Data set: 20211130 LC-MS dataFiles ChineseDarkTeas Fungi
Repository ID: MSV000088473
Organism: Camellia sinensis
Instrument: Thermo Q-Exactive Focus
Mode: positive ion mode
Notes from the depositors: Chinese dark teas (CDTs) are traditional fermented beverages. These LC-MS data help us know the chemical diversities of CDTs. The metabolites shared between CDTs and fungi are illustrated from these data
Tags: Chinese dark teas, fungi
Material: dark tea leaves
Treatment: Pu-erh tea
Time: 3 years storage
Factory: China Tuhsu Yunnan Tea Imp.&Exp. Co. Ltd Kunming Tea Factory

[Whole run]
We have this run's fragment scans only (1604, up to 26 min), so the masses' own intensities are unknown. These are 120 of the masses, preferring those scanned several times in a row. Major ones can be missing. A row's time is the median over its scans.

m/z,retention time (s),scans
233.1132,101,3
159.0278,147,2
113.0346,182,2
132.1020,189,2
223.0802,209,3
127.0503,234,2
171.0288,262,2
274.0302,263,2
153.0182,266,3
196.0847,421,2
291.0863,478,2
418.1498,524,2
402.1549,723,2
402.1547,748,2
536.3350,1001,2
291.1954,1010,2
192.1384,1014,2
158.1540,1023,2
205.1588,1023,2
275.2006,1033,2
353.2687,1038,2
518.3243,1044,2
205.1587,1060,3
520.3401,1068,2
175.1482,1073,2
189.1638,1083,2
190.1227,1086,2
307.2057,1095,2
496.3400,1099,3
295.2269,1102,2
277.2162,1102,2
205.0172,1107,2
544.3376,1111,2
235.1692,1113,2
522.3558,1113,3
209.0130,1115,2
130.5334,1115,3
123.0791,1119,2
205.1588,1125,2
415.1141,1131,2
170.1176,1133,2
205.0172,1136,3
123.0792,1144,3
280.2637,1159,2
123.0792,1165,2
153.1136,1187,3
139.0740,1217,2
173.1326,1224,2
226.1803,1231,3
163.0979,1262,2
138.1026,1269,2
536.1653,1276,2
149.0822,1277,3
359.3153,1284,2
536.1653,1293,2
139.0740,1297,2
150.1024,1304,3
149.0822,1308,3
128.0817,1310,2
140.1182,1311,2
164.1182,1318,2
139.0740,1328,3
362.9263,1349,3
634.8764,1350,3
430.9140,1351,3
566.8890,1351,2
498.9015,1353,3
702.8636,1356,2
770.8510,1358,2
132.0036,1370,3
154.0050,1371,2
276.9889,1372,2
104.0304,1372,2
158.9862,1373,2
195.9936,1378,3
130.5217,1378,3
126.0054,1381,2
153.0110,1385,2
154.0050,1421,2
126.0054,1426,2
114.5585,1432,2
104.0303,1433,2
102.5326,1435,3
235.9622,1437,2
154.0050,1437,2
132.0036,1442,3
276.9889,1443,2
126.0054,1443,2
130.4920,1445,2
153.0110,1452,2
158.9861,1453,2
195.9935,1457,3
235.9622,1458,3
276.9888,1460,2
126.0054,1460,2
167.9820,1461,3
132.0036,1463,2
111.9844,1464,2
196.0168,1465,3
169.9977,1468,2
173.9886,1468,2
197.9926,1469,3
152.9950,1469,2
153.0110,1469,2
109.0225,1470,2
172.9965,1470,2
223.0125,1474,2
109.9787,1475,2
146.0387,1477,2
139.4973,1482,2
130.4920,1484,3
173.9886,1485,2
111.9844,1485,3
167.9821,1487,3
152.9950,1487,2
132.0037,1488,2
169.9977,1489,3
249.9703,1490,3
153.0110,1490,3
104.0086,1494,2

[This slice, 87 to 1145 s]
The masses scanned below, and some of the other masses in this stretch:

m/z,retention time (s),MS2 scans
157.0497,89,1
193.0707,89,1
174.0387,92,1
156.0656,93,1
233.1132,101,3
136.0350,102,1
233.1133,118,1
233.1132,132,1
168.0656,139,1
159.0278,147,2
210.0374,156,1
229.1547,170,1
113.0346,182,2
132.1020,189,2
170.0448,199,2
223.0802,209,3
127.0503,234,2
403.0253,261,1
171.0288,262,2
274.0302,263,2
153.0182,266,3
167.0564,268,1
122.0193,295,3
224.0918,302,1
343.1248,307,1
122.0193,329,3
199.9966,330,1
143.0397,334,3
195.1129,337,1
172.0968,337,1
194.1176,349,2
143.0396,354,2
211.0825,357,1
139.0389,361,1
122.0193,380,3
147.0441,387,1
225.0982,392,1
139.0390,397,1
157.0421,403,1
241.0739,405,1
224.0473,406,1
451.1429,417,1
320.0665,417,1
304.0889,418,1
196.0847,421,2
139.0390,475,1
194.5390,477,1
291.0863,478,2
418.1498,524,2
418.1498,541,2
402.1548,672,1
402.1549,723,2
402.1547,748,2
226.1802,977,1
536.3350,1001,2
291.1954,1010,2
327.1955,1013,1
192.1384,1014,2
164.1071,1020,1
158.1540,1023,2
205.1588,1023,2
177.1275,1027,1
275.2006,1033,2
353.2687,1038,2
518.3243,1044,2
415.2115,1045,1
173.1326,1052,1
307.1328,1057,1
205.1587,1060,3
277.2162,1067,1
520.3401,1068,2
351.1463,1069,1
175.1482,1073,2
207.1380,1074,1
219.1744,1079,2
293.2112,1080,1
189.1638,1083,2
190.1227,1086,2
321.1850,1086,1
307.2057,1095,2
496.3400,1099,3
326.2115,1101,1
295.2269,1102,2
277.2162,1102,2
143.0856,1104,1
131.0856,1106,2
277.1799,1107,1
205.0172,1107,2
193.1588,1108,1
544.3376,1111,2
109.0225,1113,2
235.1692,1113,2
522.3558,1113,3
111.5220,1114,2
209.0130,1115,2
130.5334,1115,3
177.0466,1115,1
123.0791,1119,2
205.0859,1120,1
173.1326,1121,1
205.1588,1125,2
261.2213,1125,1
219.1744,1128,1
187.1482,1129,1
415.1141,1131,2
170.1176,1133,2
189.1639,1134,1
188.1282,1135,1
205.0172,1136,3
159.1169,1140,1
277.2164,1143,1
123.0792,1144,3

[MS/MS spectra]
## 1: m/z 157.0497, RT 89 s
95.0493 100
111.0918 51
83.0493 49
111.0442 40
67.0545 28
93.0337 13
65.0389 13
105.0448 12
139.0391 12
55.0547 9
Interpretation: The ion is C7H9O4+. May be an in-source fragment. Estimated probability 1.00.
Annotated peaks: 139.0391: C7H7O3+; 111.0442: C6H7O2+; 95.0493: C6H7O+; 93.0337: C6H5O+; 83.0493: C5H7O+; 67.0545: C5H7+; 65.0389: C5H5+; 55.0547: C4H7+

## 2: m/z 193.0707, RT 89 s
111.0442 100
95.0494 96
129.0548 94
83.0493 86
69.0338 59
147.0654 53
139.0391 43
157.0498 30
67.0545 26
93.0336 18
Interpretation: Neutral formula C7H12O6 ([M+H]+); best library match Quinic acid, SMILES O=C(O)C1(O)CC(O)C(O)C(O)C1.
Annotated peaks: 157.0498: C7H9O4+; 147.0654: C6H11O4+; 139.0391: C7H7O3+; 129.0548: C6H9O3+; 111.0442: C6H7O2+; 95.0494: C6H7O+; 93.0336: C6H5O+; 83.0493: C5H7O+; 69.0338: C4H5O+; 67.0545: C5H7+

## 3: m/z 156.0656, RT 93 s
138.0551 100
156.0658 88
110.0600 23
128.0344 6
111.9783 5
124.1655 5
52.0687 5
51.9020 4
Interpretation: The ion is C7H10NO3+. Estimated probability 1.00.
Annotated peaks: 156.0658: C7H10NO3+ (precursor); 138.0551: C7H8NO2+; 128.0344: C5H6NO3+; 110.0600: C6H8NO+

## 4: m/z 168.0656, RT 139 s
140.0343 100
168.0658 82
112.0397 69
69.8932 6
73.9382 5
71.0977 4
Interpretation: C8H10NO3+; most likely C8H9NO3 as [M+H]+. No structure assigned. Estimated probability 0.97.
Annotated peaks: 168.0658: C8H10NO3+ (precursor); 140.0343: C6H6NO3+; 112.0397: C5H6NO2+
Ranked candidates for C8H9NO3 [M+H]+: 6-ethoxynicotinic acid, CCOc1ccc(C(=O)O)cn1, p=35%; 2-ethoxypyridine-4-carboxylic acid, CCOc1cc(C(=O)O)ccn1, p=4%; something else, p=61%

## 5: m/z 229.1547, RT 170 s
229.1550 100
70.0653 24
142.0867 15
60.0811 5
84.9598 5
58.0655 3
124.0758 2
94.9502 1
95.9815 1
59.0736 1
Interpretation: The ion is C11H21N2O3+. Estimated probability 0.99.
Annotated peaks: 229.1550: C11H21N2O3+ (precursor); 142.0867: C7H12NO2+; 124.0758: C7H10NO+; 70.0653: C4H8N+; 60.0811: C3H10N+; 58.0655: C3H8N+

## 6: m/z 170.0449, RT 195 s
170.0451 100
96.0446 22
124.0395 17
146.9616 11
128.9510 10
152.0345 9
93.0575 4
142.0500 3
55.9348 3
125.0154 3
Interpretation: C7H8NO4+; most likely C7H7NO4 as [M+H]+. No structure assigned. Estimated probability 0.95.
Annotated peaks: 170.0451: C7H8NO4+ (precursor); 152.0345: C7H6NO3+; 142.0500: C6H8NO3+; 124.0395: C6H6NO2+; 96.0446: C5H6NO+
Ranked candidates for C7H7NO4 [M+H]+: 5-amino-2,3-dihydroxybenzoic acid, Nc1cc(O)c(O)c(C(=O)O)c1, p=11%; 4-amino-2,5-dihydroxybenzoic acid, Nc1cc(O)c(C(=O)O)cc1O, p=6%; 3,5-Dihydroxyanthranilic acid, Nc1c(O)cc(O)cc1C(=O)O, p=4%; something else, p=79%

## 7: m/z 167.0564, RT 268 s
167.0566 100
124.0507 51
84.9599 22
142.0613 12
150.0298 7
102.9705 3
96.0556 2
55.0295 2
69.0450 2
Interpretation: C6H7N4O2+; most likely C6H6N4O2 as [M+H]+. No structure assigned. Estimated probability 1.00. Likely class: Imidazopyrimidines.
Annotated peaks: 167.0566: C6H7N4O2+ (precursor); 150.0298: C6H4N3O2+; 124.0507: C5H6N3O+; 96.0556: C4H6N3+; 55.0295: C2H3N2+
Ranked candidates for C6H6N4O2 [M+H]+: 7-methylxanthine, Cn1cnc2nc(O)nc(O)c21, p=26%; 8-Methylxanthine, Cc1nc2[nH]c(=O)[nH]c(=O)c2[nH]1, p=9%; 9-Methylxanthine, Cn1cnc2c(=O)[nH]c(=O)[nH]c21, p=5%; 5-amino-3-methylimidazo[4,5-d][1,3]oxazin-7-one, Cn1cnc2c(=O)oc(N)nc21, p=3%; something else, p=57%

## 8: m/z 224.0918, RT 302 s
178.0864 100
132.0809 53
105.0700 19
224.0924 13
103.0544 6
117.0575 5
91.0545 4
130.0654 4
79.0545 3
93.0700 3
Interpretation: Tentatively 2-(carboxymethylamino)-3-phenylpropanoic acid, O=C(O)CNC(Cc1ccccc1)C(=O)O (C11H13NO4, [M+H]+). Estimated probability 0.52. Likely class: Carboxylic acids and derivatives.
Annotated peaks: 224.0924: C11H14NO4+ (precursor); 178.0864: C10H12NO2+; 132.0809: C9H10N+; 105.0700: C8H9+; 103.0544: C8H7+
Ranked candidates for C11H13NO4 [M+H]+: 2-(carboxymethylamino)-3-phenylpropanoic acid, O=C(O)CNC(Cc1ccccc1)C(=O)O, p=52%; something else, p=48%

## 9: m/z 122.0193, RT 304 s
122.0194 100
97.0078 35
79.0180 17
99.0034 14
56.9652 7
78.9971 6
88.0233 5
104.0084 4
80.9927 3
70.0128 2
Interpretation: Losses from the precursor: H2O to 104.0084.

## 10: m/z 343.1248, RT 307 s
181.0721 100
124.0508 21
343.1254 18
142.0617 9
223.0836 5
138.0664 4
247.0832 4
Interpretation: C13H19N4O7+; most likely C13H18N4O7 as [M+H]+. No structure assigned. Estimated probability 0.98.
Annotated peaks: 343.1254: C13H19N4O7+ (precursor); 223.0836: C9H11N4O3+; 181.0721: C7H9N4O2+; 142.0617: C5H8N3O2+; 124.0508: C5H6N3O+
Ranked candidates for C13H18N4O7 [M+H]+: Cn1c(=O)c2c(ncn2C2OC(CO)C(O)C(O)C2O)n(C)c1=O, p=9%; Cn1c(=O)c2ncn(C3OC(C(O)CO)C(O)C3O)c2n(C)c1=O, p=5%; Cn1cnc2c1c(=O)n(C1OC(CO)C(O)C(O)C1O)c(=O)n2C (in silico), p=4%; something else, p=82%

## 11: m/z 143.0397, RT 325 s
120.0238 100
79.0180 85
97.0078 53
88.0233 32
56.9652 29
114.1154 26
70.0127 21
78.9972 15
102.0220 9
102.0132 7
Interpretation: Unassigned.

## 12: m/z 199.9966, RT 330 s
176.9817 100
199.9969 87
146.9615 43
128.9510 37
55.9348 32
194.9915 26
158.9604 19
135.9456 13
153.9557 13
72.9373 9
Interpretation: Reads as inorganic or metal-containing ion. Estimated probability 0.80.

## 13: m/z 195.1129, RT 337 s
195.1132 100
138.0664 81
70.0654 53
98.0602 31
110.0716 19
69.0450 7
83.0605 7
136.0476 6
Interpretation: The ion is C10H15N2O2+.

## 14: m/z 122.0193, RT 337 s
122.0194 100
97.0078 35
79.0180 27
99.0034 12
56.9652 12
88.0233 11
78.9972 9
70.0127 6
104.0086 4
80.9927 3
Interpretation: Losses from the precursor: H2O to 104.0086.

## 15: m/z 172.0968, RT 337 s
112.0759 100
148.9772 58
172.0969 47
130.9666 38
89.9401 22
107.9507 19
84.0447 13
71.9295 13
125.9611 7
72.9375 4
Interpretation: Best ion formula, uncertain: C8H14NO3+. This ion alone may not settle the call.

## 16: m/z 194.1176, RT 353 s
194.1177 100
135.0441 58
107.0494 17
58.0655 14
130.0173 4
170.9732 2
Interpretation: C11H16NO2+; most likely C11H16NO2 as [M]+. No structure assigned. Estimated probability 0.87.
Annotated peaks: 194.1177: C11H16NO2+ (precursor); 135.0441: C8H7O2+; 107.0494: C7H7O+; 58.0655: C3H8N+
Ranked candidates for C11H16NO2 [M]+: (4-carboxyphenyl)methyl-trimethylazanium, C[N+](C)(C)Cc1ccc(C(=O)O)cc1, p=52%; (3-carboxyphenyl)methyl-trimethylazanium, C[N+](C)(C)Cc1cccc(C(=O)O)c1, p=6%; something else, p=42%

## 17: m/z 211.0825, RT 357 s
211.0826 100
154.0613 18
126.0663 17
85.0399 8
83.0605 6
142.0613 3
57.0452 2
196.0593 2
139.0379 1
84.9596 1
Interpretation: Tentatively 1,3,7-trimethyluric acid, Cn1c(=O)c2c(nc(O)n2C)n(C)c1=O (C8H10N4O3, [M+H]+). Estimated probability 0.52. Likely class: Imidazopyrimidines.
Annotated peaks: 211.0826: C8H11N4O3+ (precursor); 154.0613: C6H8N3O2+; 142.0613: C5H8N3O2+; 126.0663: C5H8N3O+; 85.0399: C3H5N2O+; 83.0605: C4H7N2+; 57.0452: C2H5N2+
Ranked candidates for C8H10N4O3 [M+H]+: 1,3,7-trimethyluric acid, Cn1c(=O)c2c(nc(O)n2C)n(C)c1=O, p=52%; 1,7,9-trimethyl-3H-purine-2,6,8-trione, Cn1c(=O)[nH]c2c(c1=O)n(C)c(=O)n2C, p=15%; 1,3,9-trimethyluric acid, Cn1c(=O)c2[nH]c(=O)n(C)c2n(C)c1=O, p=11%; something else, p=22%

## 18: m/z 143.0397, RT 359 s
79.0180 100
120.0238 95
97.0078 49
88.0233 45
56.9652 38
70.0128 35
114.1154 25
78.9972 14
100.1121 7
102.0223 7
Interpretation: No annotation.

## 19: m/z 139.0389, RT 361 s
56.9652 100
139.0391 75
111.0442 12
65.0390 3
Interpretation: C7H7O3+; most likely C7H6O3 as [M+H]+. No structure assigned. Much of the strong signal is not assigned to this ion.

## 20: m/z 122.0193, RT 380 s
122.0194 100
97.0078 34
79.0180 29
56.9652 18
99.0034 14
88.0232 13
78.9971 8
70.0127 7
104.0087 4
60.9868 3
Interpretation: Losses from the precursor: H2O to 104.0087.

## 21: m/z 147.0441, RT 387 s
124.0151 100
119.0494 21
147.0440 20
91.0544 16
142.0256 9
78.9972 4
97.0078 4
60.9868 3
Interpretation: The ion is C9H7O2+. Much of the strong signal is not assigned to this ion.

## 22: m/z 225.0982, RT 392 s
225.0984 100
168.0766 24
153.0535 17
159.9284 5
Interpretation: C9H13N4O3+; most likely C9H12N4O3 as [M+H]+. No structure assigned. Estimated probability 0.82.
Annotated peaks: 225.0984: C9H13N4O3+ (precursor); 168.0766: C7H10N3O2+; 153.0535: C6H7N3O2+•
Ranked candidates for C9H12N4O3 [M+H]+: Theacrine, Cn1c(=O)c2c(n(C)c1=O)n(C)c(=O)n2C, p=20%; something else, p=80%

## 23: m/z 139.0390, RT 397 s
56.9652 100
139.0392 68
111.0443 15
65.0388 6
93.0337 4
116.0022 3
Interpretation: C7H7O3+; most likely C7H6O3 as [M+H]+. No structure assigned. Much of the strong signal is not assigned to this ion.

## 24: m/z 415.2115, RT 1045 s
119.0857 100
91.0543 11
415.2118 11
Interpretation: The ion is C24H31O6+. Estimated probability 0.92.
Annotated peaks: 415.2118: C24H31O6+ (precursor); 119.0857: C9H11+; 91.0543: C7H7+
Ranked candidates for C24H32O7 [M+H-H2O]+: Schizandrin, COc1cc2c(c(OC)c1OC)-c1c(cc(OC)c(OC)c1OC)CC(C)(O)C(C)C2, p=27%; something else, p=73%

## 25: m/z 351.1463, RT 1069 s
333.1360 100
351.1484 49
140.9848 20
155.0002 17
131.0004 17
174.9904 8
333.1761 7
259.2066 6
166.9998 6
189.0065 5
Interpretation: Losses from the precursor: H2O to 333.1360. Candidate ion formulas, none certain: C17H24N2O4P+, score 0.46.

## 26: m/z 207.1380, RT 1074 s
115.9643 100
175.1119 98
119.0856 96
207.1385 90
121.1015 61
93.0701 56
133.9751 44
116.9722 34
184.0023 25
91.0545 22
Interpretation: The ion is C13H19O2+. Estimated probability 1.00.
Annotated peaks: 207.1385: C13H19O2+ (precursor); 175.1119: C12H15O+; 121.1015: C9H13+; 119.0856: C9H11+; 93.0701: C7H9+; 91.0545: C7H7+

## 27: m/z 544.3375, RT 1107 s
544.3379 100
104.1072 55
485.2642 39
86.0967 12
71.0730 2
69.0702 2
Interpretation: C26H52NNaO7P+; most likely C26H52NO7P as [M+Na]+. No structure assigned. Estimated probability 0.97. Likely class: Glycerophospholipids.
Annotated peaks: 544.3379: C26H52NNaO7P+ (precursor); 485.2642: C23H43NaO7P+; 104.1072: C5H14NO+; 86.0967: C5H12N+

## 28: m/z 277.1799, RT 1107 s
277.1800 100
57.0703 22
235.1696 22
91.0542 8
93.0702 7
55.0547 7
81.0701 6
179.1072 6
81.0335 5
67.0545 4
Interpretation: The ion is C17H25O3+. Estimated probability 1.00.
Annotated peaks: 277.1800: C17H25O3+ (precursor); 235.1696: C15H23O2+; 179.1072: C11H15O2+; 93.0702: C7H9+; 91.0542: C7H7+; 81.0701: C6H9+; 81.0335: C5H5O+; 67.0545: C5H7+; 57.0703: C4H9+; 55.0547: C4H7+

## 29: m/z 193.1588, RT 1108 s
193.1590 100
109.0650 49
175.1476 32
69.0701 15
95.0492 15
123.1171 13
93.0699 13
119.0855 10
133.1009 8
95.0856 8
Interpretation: The ion is C13H21O+. Estimated probability 1.00.
Annotated peaks: 193.1590: C13H21O+ (precursor); 175.1476: C13H19+; 133.1009: C10H13+; 123.1171: C9H15+; 119.0855: C9H11+; 109.0650: C7H9O+; 95.0856: C7H11+; 95.0492: C6H7O+; 93.0699: C7H9+; 69.0701: C5H9+

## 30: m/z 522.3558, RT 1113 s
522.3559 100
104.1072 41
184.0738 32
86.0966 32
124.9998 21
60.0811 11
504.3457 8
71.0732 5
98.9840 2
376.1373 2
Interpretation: Appears at about the same time as scan 27, and the two masses fit one molecule, C26H52NO7P, as [M+Na]+ there and [M+H]+ here. Level 3: LPC 18:1 | C26H52NO7P | [M+H]+. The chain is known only by its carbons and double bonds.
Annotated peaks: 522.3559: C26H53NO7P+ (precursor); 504.3457: C26H51NO6P+; 184.0738: C5H15NO4P+; 124.9998: C2H6O4P+; 104.1072: C5H14NO+; 98.9840: H4O4P+; 86.0966: C5H12N+; 60.0811: C3H10N+

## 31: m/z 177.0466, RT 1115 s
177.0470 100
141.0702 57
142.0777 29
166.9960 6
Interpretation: C11H10Cl+; most likely C11H9Cl as [M+H]+. No structure assigned. Estimated probability 0.95.
Annotated peaks: 177.0470: C11H10Cl+ (precursor); 142.0777: C11H10+•; 141.0702: C11H9+
Ranked candidates for C11H9Cl [M+H]+: 1-chloro-2-methylnaphthalene, Cc1ccc2ccccc2c1Cl, p=23%; 3-chloro-9H-benzo[7]annulene, Clc1ccc2c(c1)C=CC=CC2, p=13%; 1-chloro-3-(3-methylbut-3-en-1-ynyl)benzene, C=C(C)C#Cc1cccc(Cl)c1, p=4%; something else, p=60%

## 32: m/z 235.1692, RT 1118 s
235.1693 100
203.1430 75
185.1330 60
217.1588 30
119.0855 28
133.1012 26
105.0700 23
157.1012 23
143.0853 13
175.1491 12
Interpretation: The ion is C15H23O2+. Estimated probability 1.00.
Annotated peaks: 235.1693: C15H23O2+ (precursor); 217.1588: C15H21O+; 203.1430: C14H19O+; 185.1330: C14H17+; 175.1491: C13H19+; 157.1012: C12H13+; 133.1012: C10H13+; 119.0855: C9H11+; 105.0700: C8H9+

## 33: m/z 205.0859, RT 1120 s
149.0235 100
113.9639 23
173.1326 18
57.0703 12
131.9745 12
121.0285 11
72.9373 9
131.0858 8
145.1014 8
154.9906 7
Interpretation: The ion is C12H13O3+. Estimated probability 0.99. Likely class: Benzene and substituted derivatives.
Annotated peaks: 149.0235: C8H5O3+; 131.0858: C10H11+; 121.0285: C7H5O2+; 57.0703: C4H9+

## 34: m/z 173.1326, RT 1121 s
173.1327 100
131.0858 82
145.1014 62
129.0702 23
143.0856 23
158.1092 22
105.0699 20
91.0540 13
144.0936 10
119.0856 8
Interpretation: The ion is C13H17+. Estimated probability 1.00.
Annotated peaks: 173.1327: C13H17+ (precursor); 158.1092: C12H14+•; 145.1014: C11H13+; 144.0936: C11H12+•; 143.0856: C11H11+; 131.0858: C10H11+; 129.0702: C10H9+; 119.0856: C9H11+; 105.0699: C8H9+; 91.0540: C7H7+

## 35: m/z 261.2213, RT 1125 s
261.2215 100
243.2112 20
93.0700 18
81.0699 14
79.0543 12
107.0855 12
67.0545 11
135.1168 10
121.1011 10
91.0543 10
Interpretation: The ion is C18H29O+. Estimated probability 1.00.
Annotated peaks: 261.2215: C18H29O+ (precursor); 243.2112: C18H27+; 135.1168: C10H15+; 121.1011: C9H13+; 107.0855: C8H11+; 93.0700: C7H9+; 91.0543: C7H7+; 81.0699: C6H9+; 79.0543: C6H7+; 67.0545: C5H7+

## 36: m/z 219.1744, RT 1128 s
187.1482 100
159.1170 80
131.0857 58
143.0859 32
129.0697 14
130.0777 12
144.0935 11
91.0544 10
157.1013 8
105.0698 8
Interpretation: The ion is C15H23O+. Estimated probability 1.00.
Annotated peaks: 187.1482: C14H19+; 159.1170: C12H15+; 157.1013: C12H13+; 144.0935: C11H12+•; 131.0857: C10H11+; 130.0777: C10H10+•; 105.0698: C8H9+; 91.0544: C7H7+

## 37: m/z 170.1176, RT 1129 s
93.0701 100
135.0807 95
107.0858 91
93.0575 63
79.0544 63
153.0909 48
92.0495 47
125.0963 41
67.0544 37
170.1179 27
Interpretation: The ion is C9H16NO2+. Estimated probability 0.96.
Annotated peaks: 170.1179: C9H16NO2+ (precursor); 153.0909: C9H13O2+; 135.0807: C9H11O+; 125.0963: C8H13O+; 107.0858: C8H11+; 93.0701: C7H9+; 93.0575: C6H7N+•; 92.0495: C6H6N+; 79.0544: C6H7+; 67.0544: C5H7+

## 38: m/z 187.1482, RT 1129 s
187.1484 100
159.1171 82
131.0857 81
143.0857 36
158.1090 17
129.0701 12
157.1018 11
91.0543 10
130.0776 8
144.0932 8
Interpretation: The ion is C14H19+. Estimated probability 0.99.
Annotated peaks: 187.1484: C14H19+ (precursor); 159.1171: C12H15+; 158.1090: C12H14+•; 157.1018: C12H13+; 143.0857: C11H11+; 131.0857: C10H11+; 129.0701: C10H9+; 91.0543: C7H7+

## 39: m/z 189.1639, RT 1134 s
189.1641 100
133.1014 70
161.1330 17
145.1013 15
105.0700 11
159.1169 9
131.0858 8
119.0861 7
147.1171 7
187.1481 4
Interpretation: The ion is C14H21+. Estimated probability 1.00.
Annotated peaks: 189.1641: C14H21+ (precursor); 161.1330: C12H17+; 159.1169: C12H15+; 147.1171: C11H15+; 145.1013: C11H13+; 133.1014: C10H13+; 131.0858: C10H11+; 119.0861: C9H11+; 105.0700: C8H9+
Ranked candidates for C14H22O [M+H-H2O]+: 2,6-Di-tert-butylphenol, CC(C)(C)c1cccc(C(C)(C)C)c1O, p=23%; something else, p=77%

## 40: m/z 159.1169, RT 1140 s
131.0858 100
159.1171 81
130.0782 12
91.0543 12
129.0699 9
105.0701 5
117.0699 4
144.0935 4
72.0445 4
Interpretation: The ion is C12H15+. Estimated probability 0.99.
Annotated peaks: 159.1171: C12H15+ (precursor); 131.0858: C10H11+; 130.0782: C10H10+•; 129.0699: C10H9+; 117.0699: C9H9+; 105.0701: C8H9+; 91.0543: C7H7+

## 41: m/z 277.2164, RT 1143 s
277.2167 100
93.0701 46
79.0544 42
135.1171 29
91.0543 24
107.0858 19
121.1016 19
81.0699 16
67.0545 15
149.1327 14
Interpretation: The ion is C18H29O2+. Estimated probability 1.00. Likely class: Fatty Acyls.
Annotated peaks: 277.2167: C18H29O2+ (precursor); 149.1327: C11H17+; 135.1171: C10H15+; 121.1016: C9H13+; 107.0858: C8H11+; 93.0701: C7H9+; 91.0543: C7H7+; 81.0699: C6H9+; 79.0544: C6H7+; 67.0545: C5H7+

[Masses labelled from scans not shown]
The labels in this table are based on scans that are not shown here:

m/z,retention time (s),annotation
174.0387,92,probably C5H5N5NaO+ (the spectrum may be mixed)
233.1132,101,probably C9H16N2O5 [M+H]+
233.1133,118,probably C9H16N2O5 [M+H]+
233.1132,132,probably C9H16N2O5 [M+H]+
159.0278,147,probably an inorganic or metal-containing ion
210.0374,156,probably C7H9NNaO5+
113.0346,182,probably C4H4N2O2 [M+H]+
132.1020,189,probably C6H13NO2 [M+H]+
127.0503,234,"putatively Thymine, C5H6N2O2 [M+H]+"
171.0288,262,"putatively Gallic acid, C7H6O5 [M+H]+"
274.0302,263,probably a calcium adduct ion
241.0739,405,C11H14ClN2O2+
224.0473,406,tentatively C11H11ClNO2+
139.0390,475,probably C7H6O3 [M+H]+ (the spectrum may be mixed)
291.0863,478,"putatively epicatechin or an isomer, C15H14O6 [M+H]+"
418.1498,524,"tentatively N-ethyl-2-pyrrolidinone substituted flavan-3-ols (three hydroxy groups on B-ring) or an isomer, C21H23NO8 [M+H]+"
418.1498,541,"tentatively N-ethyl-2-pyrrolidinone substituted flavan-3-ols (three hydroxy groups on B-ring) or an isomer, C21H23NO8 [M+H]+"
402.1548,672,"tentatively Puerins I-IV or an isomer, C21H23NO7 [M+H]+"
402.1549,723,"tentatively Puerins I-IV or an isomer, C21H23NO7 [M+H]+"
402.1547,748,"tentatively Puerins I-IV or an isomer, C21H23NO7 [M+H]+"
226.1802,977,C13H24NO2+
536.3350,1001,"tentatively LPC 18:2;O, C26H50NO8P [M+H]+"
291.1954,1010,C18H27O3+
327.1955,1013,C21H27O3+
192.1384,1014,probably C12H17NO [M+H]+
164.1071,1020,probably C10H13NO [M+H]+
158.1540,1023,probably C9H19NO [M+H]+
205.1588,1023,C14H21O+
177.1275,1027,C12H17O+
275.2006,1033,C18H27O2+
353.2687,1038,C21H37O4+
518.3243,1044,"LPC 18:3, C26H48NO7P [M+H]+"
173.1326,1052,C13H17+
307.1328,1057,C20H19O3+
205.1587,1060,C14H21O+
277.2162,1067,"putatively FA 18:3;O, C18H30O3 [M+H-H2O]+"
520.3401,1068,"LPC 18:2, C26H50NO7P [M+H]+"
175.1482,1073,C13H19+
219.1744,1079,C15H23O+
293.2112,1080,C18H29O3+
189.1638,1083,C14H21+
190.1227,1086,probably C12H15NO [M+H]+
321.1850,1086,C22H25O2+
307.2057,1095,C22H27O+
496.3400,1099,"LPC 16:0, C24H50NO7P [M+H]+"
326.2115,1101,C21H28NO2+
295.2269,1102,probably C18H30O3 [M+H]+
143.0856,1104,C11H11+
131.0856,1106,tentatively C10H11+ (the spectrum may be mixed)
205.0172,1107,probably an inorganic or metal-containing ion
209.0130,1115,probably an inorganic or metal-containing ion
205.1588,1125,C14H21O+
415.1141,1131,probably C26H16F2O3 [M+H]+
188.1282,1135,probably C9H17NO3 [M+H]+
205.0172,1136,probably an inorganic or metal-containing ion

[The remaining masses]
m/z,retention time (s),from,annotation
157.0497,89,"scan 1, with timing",probably [M+H-2H2O]+ of the molecule that gives 193.0707 (putatively Quinic acid)
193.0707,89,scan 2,"putatively Quinic acid, C7H12O6 [M+H]+"
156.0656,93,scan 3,C7H10NO3+
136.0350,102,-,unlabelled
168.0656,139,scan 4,probably C8H9NO3 [M+H]+
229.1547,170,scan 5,C11H21N2O3+
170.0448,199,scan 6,probably C7H7NO4 [M+H]+
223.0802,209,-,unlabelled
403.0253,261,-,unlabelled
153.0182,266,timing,probably [M+H-H2O]+ of the molecule that gives 171.0288 (putatively Gallic acid)
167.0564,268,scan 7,probably C6H6N4O2 [M+H]+
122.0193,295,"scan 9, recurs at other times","unlabelled (perhaps background, or a peak's tail)"
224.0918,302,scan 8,"tentatively 2-(carboxymethylamino)-3-phenylpropanoic acid, C11H13NO4 [M+H]+"
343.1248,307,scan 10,probably C13H18N4O7 [M+H]+
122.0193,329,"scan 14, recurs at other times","unlabelled (perhaps background, or a peak's tail)"
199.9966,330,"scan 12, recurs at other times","probably an inorganic or metal-containing ion (perhaps background, or a peak's tail)"
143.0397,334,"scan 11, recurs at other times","unlabelled (perhaps background, or a peak's tail)"
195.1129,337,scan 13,probably C10H15N2O2+
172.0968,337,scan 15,tentatively C8H14NO3+
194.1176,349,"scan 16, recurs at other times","probably C11H16NO2 [M]+ (perhaps background, or a peak's tail)"
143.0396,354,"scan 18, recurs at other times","unlabelled (perhaps background, or a peak's tail)"
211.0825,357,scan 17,"tentatively 1,3,7-trimethyluric acid, C8H10N4O3 [M+H]+"
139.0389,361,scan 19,probably C7H6O3 [M+H]+ (the spectrum may be mixed)
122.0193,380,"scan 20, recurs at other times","unlabelled (perhaps background, or a peak's tail)"
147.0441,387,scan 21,probably C9H7O2+ (the spectrum may be mixed)
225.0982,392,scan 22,probably C9H12N4O3 [M+H]+
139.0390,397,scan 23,probably C7H6O3 [M+H]+ (the spectrum may be mixed)
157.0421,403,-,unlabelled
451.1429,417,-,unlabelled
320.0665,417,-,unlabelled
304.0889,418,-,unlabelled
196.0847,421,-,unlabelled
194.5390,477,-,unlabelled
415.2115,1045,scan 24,C24H31O6+
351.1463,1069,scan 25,unlabelled
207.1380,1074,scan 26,C13H19O2+
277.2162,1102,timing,probably [M+H-H2O]+ of the molecule that gives 295.2269 (C18H30O3)
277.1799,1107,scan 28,C17H25O3+
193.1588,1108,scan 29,C13H21O+
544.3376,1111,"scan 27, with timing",probably [M+Na]+ of the molecule that gives 522.3558 (LPC 18:1)
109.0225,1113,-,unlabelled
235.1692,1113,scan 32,C15H23O2+
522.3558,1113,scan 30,"LPC 18:1, C26H52NO7P [M+H]+"
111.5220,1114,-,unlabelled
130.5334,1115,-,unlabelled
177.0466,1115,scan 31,probably C11H9Cl [M+H]+
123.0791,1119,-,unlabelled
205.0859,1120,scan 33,C12H13O3+
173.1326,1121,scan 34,C13H17+
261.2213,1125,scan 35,C18H29O+
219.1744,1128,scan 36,C15H23O+
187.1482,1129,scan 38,C14H19+
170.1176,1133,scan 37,C9H16NO2+
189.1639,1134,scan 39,C14H21+
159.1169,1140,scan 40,C12H15+
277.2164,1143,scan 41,C18H29O2+
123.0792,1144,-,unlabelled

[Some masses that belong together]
- At 89 s, 2 masses probably come from one molecule, putatively Quinic acid (C7H12O6): 193.0707 [M+H]+ and 157.0497 [M+H-2H2O]+.
- At 262 s, 2 masses probably come from one molecule, putatively Gallic acid (C7H6O5): 171.0288 [M+H]+ and 153.0182 [M+H-H2O]+.
- At 1102 s, 2 masses probably come from one molecule, C18H30O3: 295.2269 [M+H]+ and 277.2162 [M+H-H2O]+.
- At 1113 s, 2 masses probably come from one molecule, LPC 18:1 (C26H52NO7P): 522.3558 [M+H]+ and 544.3376 [M+Na]+.